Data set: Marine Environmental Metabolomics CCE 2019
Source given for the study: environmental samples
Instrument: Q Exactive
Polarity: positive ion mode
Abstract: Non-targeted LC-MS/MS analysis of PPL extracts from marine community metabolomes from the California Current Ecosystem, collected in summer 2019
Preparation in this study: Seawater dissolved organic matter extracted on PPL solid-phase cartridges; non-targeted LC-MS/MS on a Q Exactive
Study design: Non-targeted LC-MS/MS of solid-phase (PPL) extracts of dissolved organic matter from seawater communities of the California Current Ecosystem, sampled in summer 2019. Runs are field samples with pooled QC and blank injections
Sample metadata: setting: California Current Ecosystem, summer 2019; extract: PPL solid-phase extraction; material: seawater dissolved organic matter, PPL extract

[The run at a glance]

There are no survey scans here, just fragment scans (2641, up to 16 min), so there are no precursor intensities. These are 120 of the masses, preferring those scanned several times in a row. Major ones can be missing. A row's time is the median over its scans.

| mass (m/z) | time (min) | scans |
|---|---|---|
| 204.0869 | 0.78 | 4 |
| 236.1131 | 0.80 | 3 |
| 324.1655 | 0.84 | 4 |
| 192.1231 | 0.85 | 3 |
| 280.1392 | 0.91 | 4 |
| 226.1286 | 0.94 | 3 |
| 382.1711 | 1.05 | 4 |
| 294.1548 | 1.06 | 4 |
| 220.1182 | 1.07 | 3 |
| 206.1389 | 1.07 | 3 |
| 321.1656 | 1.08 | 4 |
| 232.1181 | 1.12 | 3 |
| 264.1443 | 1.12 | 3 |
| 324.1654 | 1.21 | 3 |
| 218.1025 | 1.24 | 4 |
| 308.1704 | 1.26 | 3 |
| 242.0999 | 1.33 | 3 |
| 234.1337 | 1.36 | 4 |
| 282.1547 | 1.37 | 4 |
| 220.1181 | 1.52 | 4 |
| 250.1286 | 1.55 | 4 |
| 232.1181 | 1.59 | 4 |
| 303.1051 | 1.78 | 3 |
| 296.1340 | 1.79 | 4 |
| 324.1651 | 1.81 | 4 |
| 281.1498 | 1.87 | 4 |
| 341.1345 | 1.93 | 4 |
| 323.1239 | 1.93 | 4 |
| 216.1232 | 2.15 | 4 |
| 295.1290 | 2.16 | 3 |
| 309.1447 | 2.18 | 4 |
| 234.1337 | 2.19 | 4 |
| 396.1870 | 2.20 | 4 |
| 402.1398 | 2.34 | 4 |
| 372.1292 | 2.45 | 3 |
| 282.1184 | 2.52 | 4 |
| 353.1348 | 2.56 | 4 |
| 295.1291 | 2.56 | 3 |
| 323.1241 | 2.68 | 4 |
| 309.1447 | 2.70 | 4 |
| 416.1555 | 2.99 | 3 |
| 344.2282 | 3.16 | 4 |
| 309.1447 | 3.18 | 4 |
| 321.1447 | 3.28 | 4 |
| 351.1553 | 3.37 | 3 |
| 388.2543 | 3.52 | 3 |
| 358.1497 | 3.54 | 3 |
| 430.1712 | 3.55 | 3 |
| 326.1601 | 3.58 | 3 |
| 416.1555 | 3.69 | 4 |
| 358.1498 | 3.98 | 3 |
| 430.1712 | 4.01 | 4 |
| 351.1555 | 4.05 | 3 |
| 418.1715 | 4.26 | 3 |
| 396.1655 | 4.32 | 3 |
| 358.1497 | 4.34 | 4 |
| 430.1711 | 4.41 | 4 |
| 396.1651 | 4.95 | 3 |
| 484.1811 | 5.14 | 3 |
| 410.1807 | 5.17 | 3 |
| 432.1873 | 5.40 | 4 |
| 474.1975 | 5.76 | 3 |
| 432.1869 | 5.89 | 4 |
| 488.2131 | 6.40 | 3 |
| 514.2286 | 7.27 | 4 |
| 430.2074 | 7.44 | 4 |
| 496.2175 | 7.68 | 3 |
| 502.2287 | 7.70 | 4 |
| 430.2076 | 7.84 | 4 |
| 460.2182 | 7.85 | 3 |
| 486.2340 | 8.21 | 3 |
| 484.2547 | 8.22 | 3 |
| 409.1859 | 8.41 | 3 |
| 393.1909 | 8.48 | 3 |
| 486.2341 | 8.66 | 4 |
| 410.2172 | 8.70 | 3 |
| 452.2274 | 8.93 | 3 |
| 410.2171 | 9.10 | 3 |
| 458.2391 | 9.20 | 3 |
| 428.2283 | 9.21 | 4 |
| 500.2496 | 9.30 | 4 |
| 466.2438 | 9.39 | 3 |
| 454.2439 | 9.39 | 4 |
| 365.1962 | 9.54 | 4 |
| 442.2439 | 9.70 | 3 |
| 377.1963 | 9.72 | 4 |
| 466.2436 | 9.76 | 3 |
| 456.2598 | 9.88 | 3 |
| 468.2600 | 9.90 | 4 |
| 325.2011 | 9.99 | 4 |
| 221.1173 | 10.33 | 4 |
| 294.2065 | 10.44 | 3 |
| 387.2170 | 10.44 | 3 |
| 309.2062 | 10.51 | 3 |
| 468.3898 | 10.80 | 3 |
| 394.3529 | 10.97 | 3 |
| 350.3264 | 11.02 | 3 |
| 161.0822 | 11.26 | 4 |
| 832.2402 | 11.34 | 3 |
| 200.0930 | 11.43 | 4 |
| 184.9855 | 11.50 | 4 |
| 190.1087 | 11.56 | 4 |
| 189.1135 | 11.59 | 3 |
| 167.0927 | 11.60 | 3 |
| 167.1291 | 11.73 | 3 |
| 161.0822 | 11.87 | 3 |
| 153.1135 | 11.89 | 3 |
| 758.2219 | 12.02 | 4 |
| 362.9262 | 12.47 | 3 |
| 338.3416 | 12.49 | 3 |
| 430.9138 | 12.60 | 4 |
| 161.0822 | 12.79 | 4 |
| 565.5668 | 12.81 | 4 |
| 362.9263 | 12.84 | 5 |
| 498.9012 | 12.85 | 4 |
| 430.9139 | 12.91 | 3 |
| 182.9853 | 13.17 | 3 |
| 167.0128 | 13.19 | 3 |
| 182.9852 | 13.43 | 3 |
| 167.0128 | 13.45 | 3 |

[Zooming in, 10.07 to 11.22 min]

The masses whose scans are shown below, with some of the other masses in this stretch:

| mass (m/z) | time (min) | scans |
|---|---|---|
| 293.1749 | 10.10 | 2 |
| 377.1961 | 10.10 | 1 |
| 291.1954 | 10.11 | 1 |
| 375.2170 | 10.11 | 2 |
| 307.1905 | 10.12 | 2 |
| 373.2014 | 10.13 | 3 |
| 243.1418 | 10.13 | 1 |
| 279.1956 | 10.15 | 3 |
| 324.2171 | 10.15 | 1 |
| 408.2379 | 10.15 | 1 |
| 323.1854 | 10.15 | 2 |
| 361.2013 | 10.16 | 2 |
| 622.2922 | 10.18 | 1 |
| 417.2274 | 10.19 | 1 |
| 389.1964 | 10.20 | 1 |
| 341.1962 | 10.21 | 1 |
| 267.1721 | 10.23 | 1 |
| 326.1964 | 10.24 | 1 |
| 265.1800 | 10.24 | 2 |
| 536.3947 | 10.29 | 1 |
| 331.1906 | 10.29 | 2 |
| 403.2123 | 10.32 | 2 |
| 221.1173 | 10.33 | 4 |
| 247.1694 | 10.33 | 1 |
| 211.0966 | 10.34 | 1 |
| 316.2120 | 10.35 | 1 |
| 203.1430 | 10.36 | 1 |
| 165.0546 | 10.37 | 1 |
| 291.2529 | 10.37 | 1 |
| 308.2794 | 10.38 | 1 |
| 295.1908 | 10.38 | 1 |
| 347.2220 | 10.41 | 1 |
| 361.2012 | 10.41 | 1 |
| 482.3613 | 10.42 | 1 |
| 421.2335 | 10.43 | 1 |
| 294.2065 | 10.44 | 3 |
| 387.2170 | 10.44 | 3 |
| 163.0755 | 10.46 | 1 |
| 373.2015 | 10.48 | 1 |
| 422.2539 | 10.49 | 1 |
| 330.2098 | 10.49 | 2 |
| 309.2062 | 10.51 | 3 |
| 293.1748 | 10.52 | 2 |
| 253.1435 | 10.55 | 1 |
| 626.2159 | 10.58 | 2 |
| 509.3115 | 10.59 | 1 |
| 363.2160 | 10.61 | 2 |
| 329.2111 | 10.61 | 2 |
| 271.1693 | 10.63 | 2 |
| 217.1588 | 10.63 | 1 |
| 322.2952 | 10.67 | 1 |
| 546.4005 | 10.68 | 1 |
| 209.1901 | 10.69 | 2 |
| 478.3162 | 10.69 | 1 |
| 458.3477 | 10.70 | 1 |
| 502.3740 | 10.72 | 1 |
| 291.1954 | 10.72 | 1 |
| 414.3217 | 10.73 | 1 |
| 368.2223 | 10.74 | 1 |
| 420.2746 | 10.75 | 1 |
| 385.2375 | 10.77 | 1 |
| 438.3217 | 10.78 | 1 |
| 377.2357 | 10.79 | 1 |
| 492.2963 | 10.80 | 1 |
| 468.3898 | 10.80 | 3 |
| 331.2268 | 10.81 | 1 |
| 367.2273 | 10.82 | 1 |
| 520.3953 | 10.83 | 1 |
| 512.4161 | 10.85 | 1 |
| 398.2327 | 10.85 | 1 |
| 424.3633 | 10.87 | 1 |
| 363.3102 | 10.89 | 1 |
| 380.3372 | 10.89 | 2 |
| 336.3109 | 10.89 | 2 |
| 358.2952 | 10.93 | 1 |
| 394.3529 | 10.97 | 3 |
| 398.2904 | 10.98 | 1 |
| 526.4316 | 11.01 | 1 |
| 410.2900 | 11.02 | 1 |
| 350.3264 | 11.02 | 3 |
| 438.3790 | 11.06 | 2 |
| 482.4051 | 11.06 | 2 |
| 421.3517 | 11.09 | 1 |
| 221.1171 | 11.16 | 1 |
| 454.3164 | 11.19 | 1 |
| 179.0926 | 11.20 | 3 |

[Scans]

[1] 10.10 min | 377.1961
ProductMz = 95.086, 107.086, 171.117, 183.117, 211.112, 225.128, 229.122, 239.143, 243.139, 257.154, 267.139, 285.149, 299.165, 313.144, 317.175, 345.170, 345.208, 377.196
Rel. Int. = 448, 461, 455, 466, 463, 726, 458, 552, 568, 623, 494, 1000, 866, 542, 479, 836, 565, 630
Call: C21H29O6+; most likely C21H28O6 as [M+H]+. No structure assigned. Confidence 0.85. Likely class: Prenol lipids.
Assigned peaks:
377.196 C21H29O6+ precursor
345.170 C20H25O5+
317.175 C19H25O4+
313.144 C19H21O4+
299.165 C19H23O3+
285.149 C18H21O3+
267.139 C18H19O2+
257.154 C17H21O2+
243.139 C16H19O2+
239.143 C17H19O+
229.122 C15H17O2+
225.128 C16H17O+
211.112 C15H15O+
183.117 C14H15+
171.117 C13H15+
107.086 C8H11+
95.086 C7H11+

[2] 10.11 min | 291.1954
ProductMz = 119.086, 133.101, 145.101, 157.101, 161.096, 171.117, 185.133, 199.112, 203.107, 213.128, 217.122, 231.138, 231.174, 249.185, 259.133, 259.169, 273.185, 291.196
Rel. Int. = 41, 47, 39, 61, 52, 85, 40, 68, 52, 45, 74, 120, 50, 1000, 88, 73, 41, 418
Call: The ion is C18H27O3+. This scan alone may not settle the call. Confidence 0.98.
Assigned peaks:
291.196 C18H27O3+ precursor
273.185 C18H25O2+
249.185 C16H25O2+
231.138 C15H19O2+
217.122 C14H17O2+
213.128 C15H17O+
203.107 C13H15O2+
171.117 C13H15+
161.096 C11H13O+
157.101 C12H13+
133.101 C10H13+
119.086 C9H11+

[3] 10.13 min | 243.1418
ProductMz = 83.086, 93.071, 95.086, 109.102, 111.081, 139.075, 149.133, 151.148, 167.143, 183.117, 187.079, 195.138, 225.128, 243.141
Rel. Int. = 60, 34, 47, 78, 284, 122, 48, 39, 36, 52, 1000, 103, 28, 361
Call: C13H23O2S+; most likely C13H22O2S as [M+H]+. No structure assigned. Confidence 0.73.
Assigned peaks:
243.141 C13H23O2S+ precursor
195.138 C12H19O2+
187.079 C9H15O2S+
149.133 C11H17+
139.075 C8H11O2+
111.081 C7H11O+
109.102 C8H13+
95.086 C7H11+
83.086 C6H11+

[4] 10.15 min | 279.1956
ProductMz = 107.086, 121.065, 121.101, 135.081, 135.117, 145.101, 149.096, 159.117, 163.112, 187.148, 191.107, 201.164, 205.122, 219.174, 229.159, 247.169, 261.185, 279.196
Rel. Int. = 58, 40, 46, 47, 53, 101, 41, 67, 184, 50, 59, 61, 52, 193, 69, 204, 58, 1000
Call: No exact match. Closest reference: Methyl jasmonate, CCC=CCC1C(=O)CCC1CC(=O)OC ([M+H]+ 225.1485), shifted by +54.0470 (+C4H6). Formula C17H26O3, [M+H]+. Treat the relationship as a lead only.
Assigned peaks:
279.196 C17H27O3+ precursor
261.185 C17H25O2+
247.169 C16H23O2+
229.159 C16H21O+
219.174 C15H23O+
205.122 C13H17O2+
201.164 C15H21+
191.107 C12H15O2+
187.148 C14H19+
163.112 C11H15O+
159.117 C12H15+
149.096 C10H13O+
145.101 C11H13+
135.117 C10H15+
121.101 C9H13+
107.086 C8H11+

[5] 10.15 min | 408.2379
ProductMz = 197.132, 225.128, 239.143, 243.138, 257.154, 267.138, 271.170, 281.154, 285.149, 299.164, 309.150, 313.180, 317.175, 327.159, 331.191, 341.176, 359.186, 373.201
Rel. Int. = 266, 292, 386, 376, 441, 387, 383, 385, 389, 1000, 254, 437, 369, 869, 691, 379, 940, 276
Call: C22H34NO6+; most likely C22H30O6 as [M+NH4]+. No structure assigned. Confidence 1.00.
Structure candidates for C22H30O6 [M+NH4]+, most likely first:
10% COC(=O)C(=CC1=C(C(=O)OC)C23CCCC(C)(C)C2CC1OC3=O)C(C)C
90% other
Assigned peaks:
373.201 C22H29O5+
359.186 C21H27O5+
341.176 C21H25O4+
331.191 C20H27O4+
327.159 C20H23O4+
317.175 C19H25O4+
313.180 C20H25O3+
309.150 C20H21O3+
281.154 C19H21O2+
271.170 C18H23O2+
257.154 C17H21O2+
243.138 C16H19O2+
197.132 C15H17+

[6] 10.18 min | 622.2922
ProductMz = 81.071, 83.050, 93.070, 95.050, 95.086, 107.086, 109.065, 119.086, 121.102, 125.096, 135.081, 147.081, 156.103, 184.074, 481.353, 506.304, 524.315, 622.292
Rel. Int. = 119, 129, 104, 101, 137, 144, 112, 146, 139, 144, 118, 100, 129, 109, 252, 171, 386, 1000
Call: By mass alone: 156.103 C8H14NO2+, 135.081 C9H11O+, 125.096 C8H13O+, 121.102 C9H13+, 119.086 C9H11+, 109.065 C7H9O+, 107.086 C8H11+, 95.086 C7H11+, 95.050 C6H7O+, 93.070 C7H9+, 83.050 C5H7O+, 81.071 C6H9+.

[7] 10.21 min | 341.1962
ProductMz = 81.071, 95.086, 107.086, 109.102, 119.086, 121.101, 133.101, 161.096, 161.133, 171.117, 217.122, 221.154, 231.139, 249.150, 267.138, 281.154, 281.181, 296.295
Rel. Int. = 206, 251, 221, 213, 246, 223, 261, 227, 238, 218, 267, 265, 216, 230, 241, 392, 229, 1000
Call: Tentative composition C18H29O6+. Confidence 0.52.
Assigned peaks:
249.150 C15H21O3+
231.139 C15H19O2+
221.154 C14H21O2+
171.117 C13H15+
161.133 C12H17+
161.096 C11H13O+
133.101 C10H13+
121.101 C9H13+
119.086 C9H11+
109.102 C8H13+
107.086 C8H11+
95.086 C7H11+
81.071 C6H9+

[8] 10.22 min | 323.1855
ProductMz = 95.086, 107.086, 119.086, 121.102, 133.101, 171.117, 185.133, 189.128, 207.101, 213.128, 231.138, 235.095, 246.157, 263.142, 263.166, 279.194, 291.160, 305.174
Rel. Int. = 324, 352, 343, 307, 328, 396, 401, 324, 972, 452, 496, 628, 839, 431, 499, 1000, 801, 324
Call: C18H27O5+; most likely C18H26O5 as [M+H]+. No structure assigned. Confidence 0.82.
Assigned peaks:
291.160 C17H23O4+
263.166 C16H23O3+
231.138 C15H19O2+
213.128 C15H17O+
189.128 C13H17O+
185.133 C14H17+
171.117 C13H15+
133.101 C10H13+
121.102 C9H13+
119.086 C9H11+
107.086 C8H11+
95.086 C7H11+

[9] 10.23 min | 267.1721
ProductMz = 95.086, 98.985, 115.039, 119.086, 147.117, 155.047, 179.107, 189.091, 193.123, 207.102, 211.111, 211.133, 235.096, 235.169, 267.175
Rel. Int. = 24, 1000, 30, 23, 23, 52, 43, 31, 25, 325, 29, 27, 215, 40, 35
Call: Tentatively Tributyl phosphate, CCCCOP(=O)(OCCCC)OCCCC (C12H27O4P, [M+H]+). Confidence 0.63. Likely class: Organic phosphoric acids and derivatives.
Structure candidates for C12H27O4P [M+H]+, most likely first:
63% Tributyl phosphate, CCCCOP(=O)(OCCCC)OCCCC
8% Triisobutyl phosphate, CC(C)COP(=O)(OCC(C)C)OCC(C)C
29% other
Assigned peaks:
267.175 C12H28O4P+ precursor
155.047 C4H12O4P+
98.985 H4O4P+

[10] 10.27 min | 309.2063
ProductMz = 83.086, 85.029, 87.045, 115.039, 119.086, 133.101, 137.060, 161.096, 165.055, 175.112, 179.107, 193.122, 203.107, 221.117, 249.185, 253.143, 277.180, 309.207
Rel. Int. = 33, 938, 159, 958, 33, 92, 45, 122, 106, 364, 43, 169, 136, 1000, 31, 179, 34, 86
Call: C18H29O4+; most likely C18H28O4 as [M+H]+. No structure assigned. Confidence 0.84.
Assigned peaks:
309.207 C18H29O4+ precursor
253.143 C14H21O4+
221.117 C13H17O3+
193.122 C12H17O2+
179.107 C11H15O2+
175.112 C12H15O+
165.055 C9H9O3+
161.096 C11H13O+
137.060 C8H9O2+
133.101 C10H13+
115.039 C5H7O3+
87.045 C4H7O2+
85.029 C4H5O2+

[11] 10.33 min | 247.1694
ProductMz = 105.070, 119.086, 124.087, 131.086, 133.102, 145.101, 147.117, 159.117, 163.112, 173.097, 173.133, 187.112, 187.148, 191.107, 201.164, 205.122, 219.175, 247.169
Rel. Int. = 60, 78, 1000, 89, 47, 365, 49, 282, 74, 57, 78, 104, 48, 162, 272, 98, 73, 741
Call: The ion is C16H23O2+. Confidence 1.00.
Assigned peaks:
247.169 C16H23O2+ precursor
219.175 C15H23O+
205.122 C13H17O2+
201.164 C15H21+
191.107 C12H15O2+
187.148 C14H19+
187.112 C13H15O+
173.133 C13H17+
173.097 C12H13O+
163.112 C11H15O+
159.117 C12H15+
147.117 C11H15+
145.101 C11H13+
133.102 C10H13+
131.086 C10H11+
119.086 C9H11+
105.070 C8H9+

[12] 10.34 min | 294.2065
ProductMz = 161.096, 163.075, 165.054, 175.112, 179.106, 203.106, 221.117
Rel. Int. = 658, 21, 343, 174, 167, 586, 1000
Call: The ion is C17H28NO3+. This scan alone may not settle the call.

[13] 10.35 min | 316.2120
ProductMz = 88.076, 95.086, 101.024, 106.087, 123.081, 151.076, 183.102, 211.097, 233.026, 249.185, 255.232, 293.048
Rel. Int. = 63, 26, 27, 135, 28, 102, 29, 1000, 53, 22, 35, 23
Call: C16H30NO5+; most likely C16H26O5 as [M+NH4]+. No structure assigned. Some main peaks are unassigned, so the spectrum may be mixed.

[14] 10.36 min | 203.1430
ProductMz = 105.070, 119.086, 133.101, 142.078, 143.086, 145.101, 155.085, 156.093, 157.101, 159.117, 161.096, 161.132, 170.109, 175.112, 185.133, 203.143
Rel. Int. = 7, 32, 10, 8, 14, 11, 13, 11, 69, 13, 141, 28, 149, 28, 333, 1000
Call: C14H19O+; most likely C14H18O as [M+H]+. No structure assigned. Confidence 0.72.
Assigned peaks:
203.143 C14H19O+ precursor
185.133 C14H17+
175.112 C12H15O+
170.109 C13H14+•
161.132 C12H17+
161.096 C11H13O+
157.101 C12H13+
143.086 C11H11+
119.086 C9H11+

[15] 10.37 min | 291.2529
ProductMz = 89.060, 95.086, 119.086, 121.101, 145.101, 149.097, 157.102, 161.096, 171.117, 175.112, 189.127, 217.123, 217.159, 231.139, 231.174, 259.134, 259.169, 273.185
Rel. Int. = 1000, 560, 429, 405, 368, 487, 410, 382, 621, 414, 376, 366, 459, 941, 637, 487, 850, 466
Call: Tentatively 2-[2-(2-decoxyethoxy)ethoxy]ethanol, CCCCCCCCCCOCCOCCOCCO or a related isomer (C16H34O4, [M+H]+). Some main peaks are unassigned, so the spectrum may be mixed.

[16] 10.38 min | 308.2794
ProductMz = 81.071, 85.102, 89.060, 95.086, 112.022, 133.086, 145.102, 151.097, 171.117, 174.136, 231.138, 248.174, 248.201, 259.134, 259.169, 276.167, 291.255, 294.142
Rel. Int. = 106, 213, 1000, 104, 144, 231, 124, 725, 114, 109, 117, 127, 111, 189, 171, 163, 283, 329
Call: Appears at about the same time as scan 15, and the two masses fit one molecule, C16H34O4, as [M+H]+ there and [M+NH4]+ here. So this ion is probably C16H38NO4+.
Structure candidates for C16H34O4 [M+NH4]+, most likely first:
38% 2-[2-(2-decoxyethoxy)ethoxy]ethanol, CCCCCCCCCCOCCOCCOCCO
62% other
Assigned peaks:
291.255 C16H35O4+
151.097 C6H15O4+
95.086 C7H11+
85.102 C6H13+
81.071 C6H9+

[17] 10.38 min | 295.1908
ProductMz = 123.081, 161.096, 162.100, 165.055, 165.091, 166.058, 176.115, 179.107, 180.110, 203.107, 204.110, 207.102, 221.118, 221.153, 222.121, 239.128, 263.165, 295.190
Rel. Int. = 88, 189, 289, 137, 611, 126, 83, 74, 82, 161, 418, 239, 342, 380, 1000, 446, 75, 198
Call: C17H27O4+; most likely C17H26O4 as [M+H]+. No structure assigned.

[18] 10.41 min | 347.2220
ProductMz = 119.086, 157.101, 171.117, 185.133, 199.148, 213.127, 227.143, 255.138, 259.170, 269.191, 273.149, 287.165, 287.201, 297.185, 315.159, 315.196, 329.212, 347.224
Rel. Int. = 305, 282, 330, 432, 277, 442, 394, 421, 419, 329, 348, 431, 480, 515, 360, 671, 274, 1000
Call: C21H31O4+; most likely C21H30O4 as [M+H]+. No structure assigned. Confidence 0.71.
Structure candidates for C21H30O4 [M+H]+, most likely first:
19% COC(=O)C1=CC23CC(C)CCC2C2(C)CCC(C(C)C)C(=O)C12O3
5% C=C(C)C1CCC2(C)C3CCC(C)CC34C=C(C(=O)OC)C2C1(O)O4
76% other
Assigned peaks:
347.224 C21H31O4+ precursor
329.212 C21H29O3+
315.196 C20H27O3+
287.201 C19H27O2+
287.165 C18H23O3+
273.149 C17H21O3+
269.191 C19H25O+
259.170 C17H23O2+
227.143 C16H19O+
213.127 C15H17O+
185.133 C14H17+
171.117 C13H15+
157.101 C12H13+
119.086 C9H11+

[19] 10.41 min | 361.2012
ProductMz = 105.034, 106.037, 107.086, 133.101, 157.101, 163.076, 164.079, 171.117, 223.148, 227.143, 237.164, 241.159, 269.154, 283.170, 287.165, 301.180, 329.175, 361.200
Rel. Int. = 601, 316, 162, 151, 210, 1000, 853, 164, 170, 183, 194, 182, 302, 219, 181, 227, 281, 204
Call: C21H29O5+; most likely C21H28O5 as [M+H]+. No structure assigned. Confidence 0.72.
Assigned peaks:
361.200 C21H29O5+ precursor
329.175 C20H25O4+
301.180 C19H25O3+
287.165 C18H23O3+
283.170 C19H23O2+
269.154 C18H21O2+
241.159 C17H21O+
237.164 C18H21+
223.148 C17H19+
171.117 C13H15+
163.076 C10H11O2+
157.101 C12H13+
133.101 C10H13+
107.086 C8H11+
105.034 C7H5O+

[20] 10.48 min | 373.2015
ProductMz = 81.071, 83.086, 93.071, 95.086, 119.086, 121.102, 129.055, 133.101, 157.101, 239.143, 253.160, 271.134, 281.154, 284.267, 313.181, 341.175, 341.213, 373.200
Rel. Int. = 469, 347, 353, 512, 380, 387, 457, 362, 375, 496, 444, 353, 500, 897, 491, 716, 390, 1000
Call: The ion is C22H29O5+. Confidence 0.99.
Assigned peaks:
373.200 C22H29O5+ precursor
341.175 C21H25O4+
313.181 C20H25O3+
281.154 C19H21O2+
271.134 C17H19O3+
253.160 C18H21O+
239.143 C17H19O+
157.101 C12H13+
133.101 C10H13+
129.055 C6H9O3+
121.102 C9H13+
119.086 C9H11+
95.086 C7H11+
93.071 C7H9+
83.086 C6H11+
81.071 C6H9+

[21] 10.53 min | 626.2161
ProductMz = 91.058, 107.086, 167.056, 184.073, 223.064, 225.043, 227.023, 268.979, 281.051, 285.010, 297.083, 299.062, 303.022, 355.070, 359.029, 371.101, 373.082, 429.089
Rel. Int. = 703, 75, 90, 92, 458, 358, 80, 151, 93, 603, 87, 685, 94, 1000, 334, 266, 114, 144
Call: Reads as siloxane background ion. Confidence 0.95.

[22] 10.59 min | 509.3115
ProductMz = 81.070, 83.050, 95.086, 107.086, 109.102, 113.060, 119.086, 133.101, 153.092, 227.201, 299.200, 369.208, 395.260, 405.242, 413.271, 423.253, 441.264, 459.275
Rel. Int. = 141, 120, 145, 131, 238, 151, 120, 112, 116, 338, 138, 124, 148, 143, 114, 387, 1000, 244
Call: C28H45O8+; most likely C28H44O8 as [M+H]+. No structure assigned. Confidence 0.93.
Assigned peaks:
459.275 C27H39O6+
441.264 C27H37O5+
423.253 C27H35O4+
413.271 C26H37O4+
395.260 C26H35O3+
227.201 C14H27O2+
153.092 C9H13O2+
133.101 C10H13+
119.086 C9H11+
113.060 C6H9O2+
109.102 C8H13+
107.086 C8H11+
95.086 C7H11+
83.050 C5H7O+
81.070 C6H9+

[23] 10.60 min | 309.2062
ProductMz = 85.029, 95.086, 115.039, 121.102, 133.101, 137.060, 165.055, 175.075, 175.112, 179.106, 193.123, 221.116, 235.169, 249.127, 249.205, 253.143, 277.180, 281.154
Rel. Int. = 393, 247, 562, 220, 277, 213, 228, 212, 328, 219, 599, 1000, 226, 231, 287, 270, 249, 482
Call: C18H29O4+; most likely C18H28O4 as [M+H]+. No structure assigned. Confidence 0.81.
Assigned peaks:
277.180 C17H25O3+
193.123 C12H17O2+
179.106 C11H15O2+
175.112 C12H15O+
165.055 C9H9O3+
137.060 C8H9O2+
133.101 C10H13+
121.102 C9H13+
115.039 C5H7O3+
95.086 C7H11+
85.029 C4H5O2+

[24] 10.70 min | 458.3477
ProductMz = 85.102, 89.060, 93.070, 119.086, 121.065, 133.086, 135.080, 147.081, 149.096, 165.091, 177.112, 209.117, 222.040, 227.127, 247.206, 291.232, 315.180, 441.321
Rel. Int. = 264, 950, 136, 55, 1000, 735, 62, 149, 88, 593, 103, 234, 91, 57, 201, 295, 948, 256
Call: C25H48NO6+; most likely C25H44O6 as [M+NH4]+. No structure assigned. Confidence 0.99. Likely class: Benzene and substituted derivatives.
Structure candidates for C25H44O6 [M+NH4]+, most likely first:
28% CCCCCCC(C)(C)c1ccc(OCCOCCOCCOCCOCCO)cc1
14% CCCCCCCCCc1ccc(OCCOCCOCCOCCOCCO)cc1
58% other
Assigned peaks:
441.321 C25H45O6+
315.180 C16H27O6+
247.206 C17H27O+
209.117 C12H17O3+
165.091 C10H13O2+
149.096 C10H13O+
147.081 C10H11O+
135.080 C9H11O+
121.065 C8H9O+
119.086 C9H11+
93.070 C7H9+
85.102 C6H13+

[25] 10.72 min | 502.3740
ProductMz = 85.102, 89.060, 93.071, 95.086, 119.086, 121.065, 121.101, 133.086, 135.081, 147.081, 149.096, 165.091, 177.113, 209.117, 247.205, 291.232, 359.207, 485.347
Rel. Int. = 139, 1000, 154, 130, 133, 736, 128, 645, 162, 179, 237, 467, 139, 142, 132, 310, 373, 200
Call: C27H52NO7+; most likely C27H48O7 as [M+NH4]+. No structure assigned. Confidence 0.95. Likely class: Benzene and substituted derivatives.
Structure candidates for C27H48O7 [M+NH4]+, most likely first:
21% CCCCCCC(C)(C)c1ccc(OCCOCCOCCOCCOCCOCCO)cc1
14% CCCCCCCCCc1ccc(OCCOCCOCCOCCOCCOCCO)cc1
65% other
Assigned peaks:
485.347 C27H49O7+
359.207 C18H31O7+
209.117 C12H17O3+
165.091 C10H13O2+
149.096 C10H13O+
147.081 C10H11O+
135.081 C9H11O+
121.101 C9H13+
121.065 C8H9O+
119.086 C9H11+
95.086 C7H11+
93.071 C7H9+
85.102 C6H13+

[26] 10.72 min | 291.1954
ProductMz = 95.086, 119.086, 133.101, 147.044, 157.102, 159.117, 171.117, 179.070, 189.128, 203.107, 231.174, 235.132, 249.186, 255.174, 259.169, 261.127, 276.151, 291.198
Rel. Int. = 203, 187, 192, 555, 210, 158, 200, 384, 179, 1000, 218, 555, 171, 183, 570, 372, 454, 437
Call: Tentatively COC(=O)C=Cc1cc(C(C)(C)C)c(O)c(C(C)(C)C)c1 or a related isomer (C18H26O3, [M+H]+). Confidence 0.51.
Structure candidates for C18H26O3 [M+H]+, most likely first:
27% COC(=O)C=Cc1cc(C(C)(C)C)c(O)c(C(C)(C)C)c1
3% COC(=O)C=Cc1cc(C(C)(C)C)cc(C(C)(C)C)c1O
70% other
Assigned peaks:
291.198 C18H27O3+ precursor
249.186 C16H25O2+
231.174 C16H23O+
203.107 C13H15O2+
189.128 C13H17O+
179.070 C10H11O3+
171.117 C13H15+
159.117 C12H15+
157.102 C12H13+
147.044 C9H7O2+
133.101 C10H13+
119.086 C9H11+
95.086 C7H11+

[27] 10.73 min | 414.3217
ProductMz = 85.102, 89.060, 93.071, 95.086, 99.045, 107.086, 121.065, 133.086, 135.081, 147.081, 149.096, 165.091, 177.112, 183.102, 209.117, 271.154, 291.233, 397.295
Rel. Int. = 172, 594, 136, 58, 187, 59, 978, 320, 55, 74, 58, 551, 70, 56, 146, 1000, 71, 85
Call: C23H44NO5+; most likely C23H40O5 as [M+NH4]+. No structure assigned. Confidence 0.98.
Assigned peaks:
397.295 C23H41O5+
271.154 C14H23O5+
183.102 C10H15O3+
165.091 C10H13O2+
149.096 C10H13O+
147.081 C10H11O+
135.081 C9H11O+
121.065 C8H9O+
107.086 C8H11+
99.045 C5H7O2+
95.086 C7H11+
93.071 C7H9+
85.102 C6H13+

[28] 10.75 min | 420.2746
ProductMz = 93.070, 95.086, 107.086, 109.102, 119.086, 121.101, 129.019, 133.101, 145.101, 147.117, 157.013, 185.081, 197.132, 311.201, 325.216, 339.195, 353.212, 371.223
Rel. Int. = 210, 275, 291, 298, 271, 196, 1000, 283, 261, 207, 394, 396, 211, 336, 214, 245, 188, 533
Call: C24H38NO5+; most likely C24H34O5 as [M+NH4]+. No structure assigned. Confidence 0.97.
Assigned peaks:
371.223 C23H31O4+
353.212 C23H29O3+
325.216 C22H29O2+
311.201 C21H27O2+
185.081 C9H13O4+
157.013 C6H5O5+
147.117 C11H15+
145.101 C11H13+
133.101 C10H13+
129.019 C5H5O4+
121.101 C9H13+
119.086 C9H11+
109.102 C8H13+
107.086 C8H11+
95.086 C7H11+
93.070 C7H9+

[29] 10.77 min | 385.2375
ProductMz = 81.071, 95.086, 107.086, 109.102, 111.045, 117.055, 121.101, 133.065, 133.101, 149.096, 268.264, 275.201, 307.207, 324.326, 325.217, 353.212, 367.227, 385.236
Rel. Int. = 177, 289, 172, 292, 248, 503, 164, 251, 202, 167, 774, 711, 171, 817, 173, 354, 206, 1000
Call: The ion is C24H33O4+. Confidence 0.98.
Assigned peaks:
385.236 C24H33O4+ precursor
367.227 C24H31O3+
353.212 C23H29O3+
325.217 C22H29O2+
307.207 C22H27O+
275.201 C18H27O2+
149.096 C10H13O+
133.101 C10H13+
133.065 C9H9O+
121.101 C9H13+
117.055 C5H9O3+
111.045 C6H7O2+
109.102 C8H13+
107.086 C8H11+
95.086 C7H11+
81.071 C6H9+

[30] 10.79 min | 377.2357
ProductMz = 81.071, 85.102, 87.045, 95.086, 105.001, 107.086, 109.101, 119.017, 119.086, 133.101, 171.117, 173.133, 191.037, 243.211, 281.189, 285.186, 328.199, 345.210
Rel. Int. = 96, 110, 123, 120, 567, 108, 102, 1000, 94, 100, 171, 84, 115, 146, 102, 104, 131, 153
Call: Tentative composition C19H37O5S+. Confidence 0.53.
Assigned peaks:
345.210 C18H33O4S+
243.211 C18H27+
191.037 C7H11O4S+
173.133 C13H17+
171.117 C13H15+
133.101 C10H13+
119.086 C9H11+
119.017 C4H7O2S+
109.101 C8H13+
107.086 C8H11+
105.001 C3H5O2S+
95.086 C7H11+
87.045 C4H7O2+
85.102 C6H13+
81.071 C6H9+

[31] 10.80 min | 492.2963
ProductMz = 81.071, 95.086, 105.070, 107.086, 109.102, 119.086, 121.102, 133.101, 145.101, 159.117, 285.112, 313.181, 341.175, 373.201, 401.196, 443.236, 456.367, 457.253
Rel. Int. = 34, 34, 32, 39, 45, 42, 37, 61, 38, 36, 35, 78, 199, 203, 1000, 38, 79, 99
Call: C27H42NO7+; most likely C27H38O7 as [M+NH4]+. No structure assigned. Some main peaks are unassigned, so the spectrum may be mixed.

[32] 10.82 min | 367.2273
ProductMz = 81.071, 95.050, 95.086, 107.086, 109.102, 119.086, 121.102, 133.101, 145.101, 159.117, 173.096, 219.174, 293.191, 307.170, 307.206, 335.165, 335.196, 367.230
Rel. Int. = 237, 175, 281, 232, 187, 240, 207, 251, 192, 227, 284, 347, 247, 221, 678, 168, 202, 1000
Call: Tentative composition C24H31O3+. Confidence 0.85.
Assigned peaks:
367.230 C24H31O3+ precursor
307.206 C22H27O+
307.170 C21H23O2+
293.191 C21H25O+
219.174 C15H23O+
173.096 C12H13O+
159.117 C12H15+
145.101 C11H13+
133.101 C10H13+
121.102 C9H13+
119.086 C9H11+
109.102 C8H13+
107.086 C8H11+
95.086 C7H11+
95.050 C6H7O+
81.071 C6H9+

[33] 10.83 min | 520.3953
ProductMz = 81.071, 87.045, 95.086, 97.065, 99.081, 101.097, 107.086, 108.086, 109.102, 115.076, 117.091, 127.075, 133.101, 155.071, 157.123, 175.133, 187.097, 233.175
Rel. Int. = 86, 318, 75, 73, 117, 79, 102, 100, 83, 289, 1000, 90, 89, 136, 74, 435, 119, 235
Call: By mass alone: 157.123 C9H17O2+, 155.071 C8H11O3+, 133.101 C10H13+, 127.075 C7H11O2+, 117.091 C6H13O2+, 115.076 C6H11O2+, 109.102 C8H13+, 107.086 C8H11+, 101.097 C6H13O+, 99.081 C6H11O+, 97.065 C6H9O+, 95.086 C7H11+, 87.045 C4H7O2+, 81.071 C6H9+. Formula candidates: C26H54N3O7+ 0.32.

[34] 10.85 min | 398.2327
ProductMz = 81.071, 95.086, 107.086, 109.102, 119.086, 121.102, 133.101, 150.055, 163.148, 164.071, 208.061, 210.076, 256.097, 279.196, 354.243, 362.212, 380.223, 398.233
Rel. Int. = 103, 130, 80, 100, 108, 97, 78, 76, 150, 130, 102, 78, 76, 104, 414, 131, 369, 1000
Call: The ion is C24H32NO4+. Confidence 0.99.
Assigned peaks:
398.233 C24H32NO4+ precursor
380.223 C24H30NO3+
362.212 C24H28NO2+
354.243 C23H32NO2+
279.196 C17H27O3+
256.097 C15H14NO3+
210.076 C10H12NO4+
208.061 C10H10NO4+
164.071 C9H10NO2+
163.148 C12H19+
150.055 C8H8NO2+
133.101 C10H13+
121.102 C9H13+
119.086 C9H11+
109.102 C8H13+
107.086 C8H11+
95.086 C7H11+
81.071 C6H9+

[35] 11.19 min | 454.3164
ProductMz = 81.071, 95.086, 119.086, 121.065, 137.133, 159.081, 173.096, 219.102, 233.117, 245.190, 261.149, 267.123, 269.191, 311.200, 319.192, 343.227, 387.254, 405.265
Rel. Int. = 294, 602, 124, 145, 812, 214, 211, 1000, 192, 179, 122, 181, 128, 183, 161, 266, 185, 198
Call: C25H44NO6+; most likely C25H40O6 as [M+NH4]+. No structure assigned. Confidence 0.97.
Assigned peaks:
405.265 C24H37O5+
387.254 C24H35O4+
245.190 C17H25O+
233.117 C14H17O3+
219.102 C13H15O3+
173.096 C12H13O+
159.081 C11H11O+
137.133 C10H17+
121.065 C8H9O+
119.086 C9H11+
95.086 C7H11+
81.071 C6H9+

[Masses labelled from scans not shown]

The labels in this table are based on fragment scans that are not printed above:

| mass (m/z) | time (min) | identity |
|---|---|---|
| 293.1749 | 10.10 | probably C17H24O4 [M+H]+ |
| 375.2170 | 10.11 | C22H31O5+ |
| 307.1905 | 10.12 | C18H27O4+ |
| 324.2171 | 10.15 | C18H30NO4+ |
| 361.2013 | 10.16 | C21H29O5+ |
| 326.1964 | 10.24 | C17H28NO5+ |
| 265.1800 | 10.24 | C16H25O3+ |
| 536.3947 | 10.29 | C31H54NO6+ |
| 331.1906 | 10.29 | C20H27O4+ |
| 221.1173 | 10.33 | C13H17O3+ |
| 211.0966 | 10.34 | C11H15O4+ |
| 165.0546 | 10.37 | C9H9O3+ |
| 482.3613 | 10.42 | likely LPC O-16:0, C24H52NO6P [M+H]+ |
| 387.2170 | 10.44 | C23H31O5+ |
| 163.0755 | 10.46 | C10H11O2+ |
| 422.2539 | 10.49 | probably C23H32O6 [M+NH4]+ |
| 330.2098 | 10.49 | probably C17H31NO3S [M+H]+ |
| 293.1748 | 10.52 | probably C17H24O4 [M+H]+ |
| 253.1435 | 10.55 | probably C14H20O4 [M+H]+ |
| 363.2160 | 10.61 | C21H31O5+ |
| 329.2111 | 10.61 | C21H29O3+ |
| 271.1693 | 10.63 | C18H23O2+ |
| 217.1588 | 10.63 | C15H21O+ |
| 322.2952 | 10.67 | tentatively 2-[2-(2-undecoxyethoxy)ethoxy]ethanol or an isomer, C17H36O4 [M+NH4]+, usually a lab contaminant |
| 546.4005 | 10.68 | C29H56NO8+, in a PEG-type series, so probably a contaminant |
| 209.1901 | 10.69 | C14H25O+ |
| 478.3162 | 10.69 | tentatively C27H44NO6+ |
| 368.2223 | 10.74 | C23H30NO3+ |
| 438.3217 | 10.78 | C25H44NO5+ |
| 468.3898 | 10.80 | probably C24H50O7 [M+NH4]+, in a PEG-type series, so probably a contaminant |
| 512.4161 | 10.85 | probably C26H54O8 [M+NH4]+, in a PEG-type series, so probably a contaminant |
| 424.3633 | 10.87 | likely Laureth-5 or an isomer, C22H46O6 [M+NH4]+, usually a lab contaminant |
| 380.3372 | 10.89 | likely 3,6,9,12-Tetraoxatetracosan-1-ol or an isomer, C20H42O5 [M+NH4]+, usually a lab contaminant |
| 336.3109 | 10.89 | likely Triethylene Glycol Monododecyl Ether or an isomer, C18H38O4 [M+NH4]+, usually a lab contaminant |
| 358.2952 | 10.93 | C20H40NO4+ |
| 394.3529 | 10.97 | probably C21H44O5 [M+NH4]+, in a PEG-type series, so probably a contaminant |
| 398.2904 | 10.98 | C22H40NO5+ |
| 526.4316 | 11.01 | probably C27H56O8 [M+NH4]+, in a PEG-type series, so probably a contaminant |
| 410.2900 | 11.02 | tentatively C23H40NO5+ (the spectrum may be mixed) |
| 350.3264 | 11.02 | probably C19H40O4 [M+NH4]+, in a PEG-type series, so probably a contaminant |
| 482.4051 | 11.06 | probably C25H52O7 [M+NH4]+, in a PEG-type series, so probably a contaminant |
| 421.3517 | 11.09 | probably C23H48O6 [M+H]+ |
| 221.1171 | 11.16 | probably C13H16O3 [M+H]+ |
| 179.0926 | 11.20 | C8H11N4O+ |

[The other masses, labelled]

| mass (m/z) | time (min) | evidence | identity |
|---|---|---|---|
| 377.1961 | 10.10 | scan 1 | probably C21H28O6 [M+H]+ |
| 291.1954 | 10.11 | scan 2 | probably C18H27O3+ |
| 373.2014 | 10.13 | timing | probably [M+H-H2O]+ of the molecule that gives 408.2379 (C22H30O6) |
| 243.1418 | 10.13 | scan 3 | probably C13H22O2S [M+H]+ |
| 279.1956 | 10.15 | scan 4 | probably C17H26O3 [M+H]+ |
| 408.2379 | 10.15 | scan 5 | probably C22H30O6 [M+NH4]+ |
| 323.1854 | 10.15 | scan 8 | probably C18H26O5 [M+H]+ |
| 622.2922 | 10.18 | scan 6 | not assigned |
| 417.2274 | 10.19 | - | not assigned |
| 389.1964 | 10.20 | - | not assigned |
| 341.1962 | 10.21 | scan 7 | tentatively C18H29O6+ |
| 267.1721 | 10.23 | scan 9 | tentatively Tributyl phosphate, C12H27O4P [M+H]+, usually a lab contaminant |
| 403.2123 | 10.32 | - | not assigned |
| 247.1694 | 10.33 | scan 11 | C16H23O2+ |
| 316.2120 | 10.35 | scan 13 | probably C16H26O5 [M+NH4]+ (the spectrum may be mixed) |
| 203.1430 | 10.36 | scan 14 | probably C14H18O [M+H]+ |
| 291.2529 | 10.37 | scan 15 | tentatively 2-[2-(2-decoxyethoxy)ethoxy]ethanol or an isomer, C16H34O4 [M+H]+ (the spectrum may be mixed), usually a lab contaminant |
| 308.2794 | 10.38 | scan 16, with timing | probably [M+NH4]+ of the molecule that gives 291.2529 (tentatively 2-[2-(2-decoxyethoxy)ethoxy]ethanol or an isomer), usually a lab contaminant |
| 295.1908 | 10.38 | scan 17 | probably C17H26O4 [M+H]+ |
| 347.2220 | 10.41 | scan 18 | probably C21H30O4 [M+H]+ |
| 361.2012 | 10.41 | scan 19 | probably C21H28O5 [M+H]+ |
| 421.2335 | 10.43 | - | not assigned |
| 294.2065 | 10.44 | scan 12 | probably C17H28NO3+ |
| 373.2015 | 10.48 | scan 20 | C22H29O5+ |
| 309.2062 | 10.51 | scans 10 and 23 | probably C18H28O4 [M+H]+ |
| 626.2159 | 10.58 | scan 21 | probably a siloxane background ion |
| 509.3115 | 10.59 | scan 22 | probably C28H44O8 [M+H]+ |
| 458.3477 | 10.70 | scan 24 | probably C25H44O6 [M+NH4]+, in a PEG-type series, so probably a contaminant |
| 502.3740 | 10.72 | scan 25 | probably C27H48O7 [M+NH4]+, in a PEG-type series, so probably a contaminant |
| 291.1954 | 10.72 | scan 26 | tentatively COC(=O)C=Cc1cc(C(C)(C)C)c(O)c(C(C)(C)C)c1 or an isomer, C18H26O3 [M+H]+, usually a lab contaminant |
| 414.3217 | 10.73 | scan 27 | probably C23H40O5 [M+NH4]+, in a PEG-type series, so probably a contaminant |
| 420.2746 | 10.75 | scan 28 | probably C24H34O5 [M+NH4]+ |
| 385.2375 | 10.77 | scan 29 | C24H33O4+ |
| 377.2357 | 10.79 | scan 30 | tentatively C19H37O5S+ |
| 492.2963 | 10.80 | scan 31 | probably C27H38O7 [M+NH4]+ (the spectrum may be mixed) |
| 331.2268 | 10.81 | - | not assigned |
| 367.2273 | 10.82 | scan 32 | tentatively C24H31O3+ |
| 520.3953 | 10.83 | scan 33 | not assigned |
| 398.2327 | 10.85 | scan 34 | C24H32NO4+ |
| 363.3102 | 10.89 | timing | probably [M+H]+ of the molecule that gives 380.3372 (likely 3,6,9,12-Tetraoxatetracosan-1-ol or an isomer), usually a lab contaminant |
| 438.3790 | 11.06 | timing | probably [M+NH4]+ of the molecule that gives 421.3517 (C23H48O6) |
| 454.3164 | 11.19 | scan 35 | probably C25H40O6 [M+NH4]+ |

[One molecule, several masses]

- At 10.15 min, 2 masses probably come from one molecule, C22H30O6: 408.2379 [M+NH4]+ and 373.2014 [M+H-H2O]+.
- At 10.37 min, 2 masses probably come from one molecule, tentatively 2-[2-(2-decoxyethoxy)ethoxy]ethanol or an isomer (C16H34O4), usually a lab contaminant: 291.2529 [M+H]+ and 308.2794 [M+NH4]+.
- At 10.89 min, 2 masses probably come from one molecule, likely 3,6,9,12-Tetraoxatetracosan-1-ol or an isomer (C20H42O5), usually a lab contaminant: 380.3372 [M+NH4]+ and 363.3102 [M+H]+.
- At 11.09 min, 2 masses probably come from one molecule, C23H48O6: 421.3517 [M+H]+ and 438.3790 [M+NH4]+.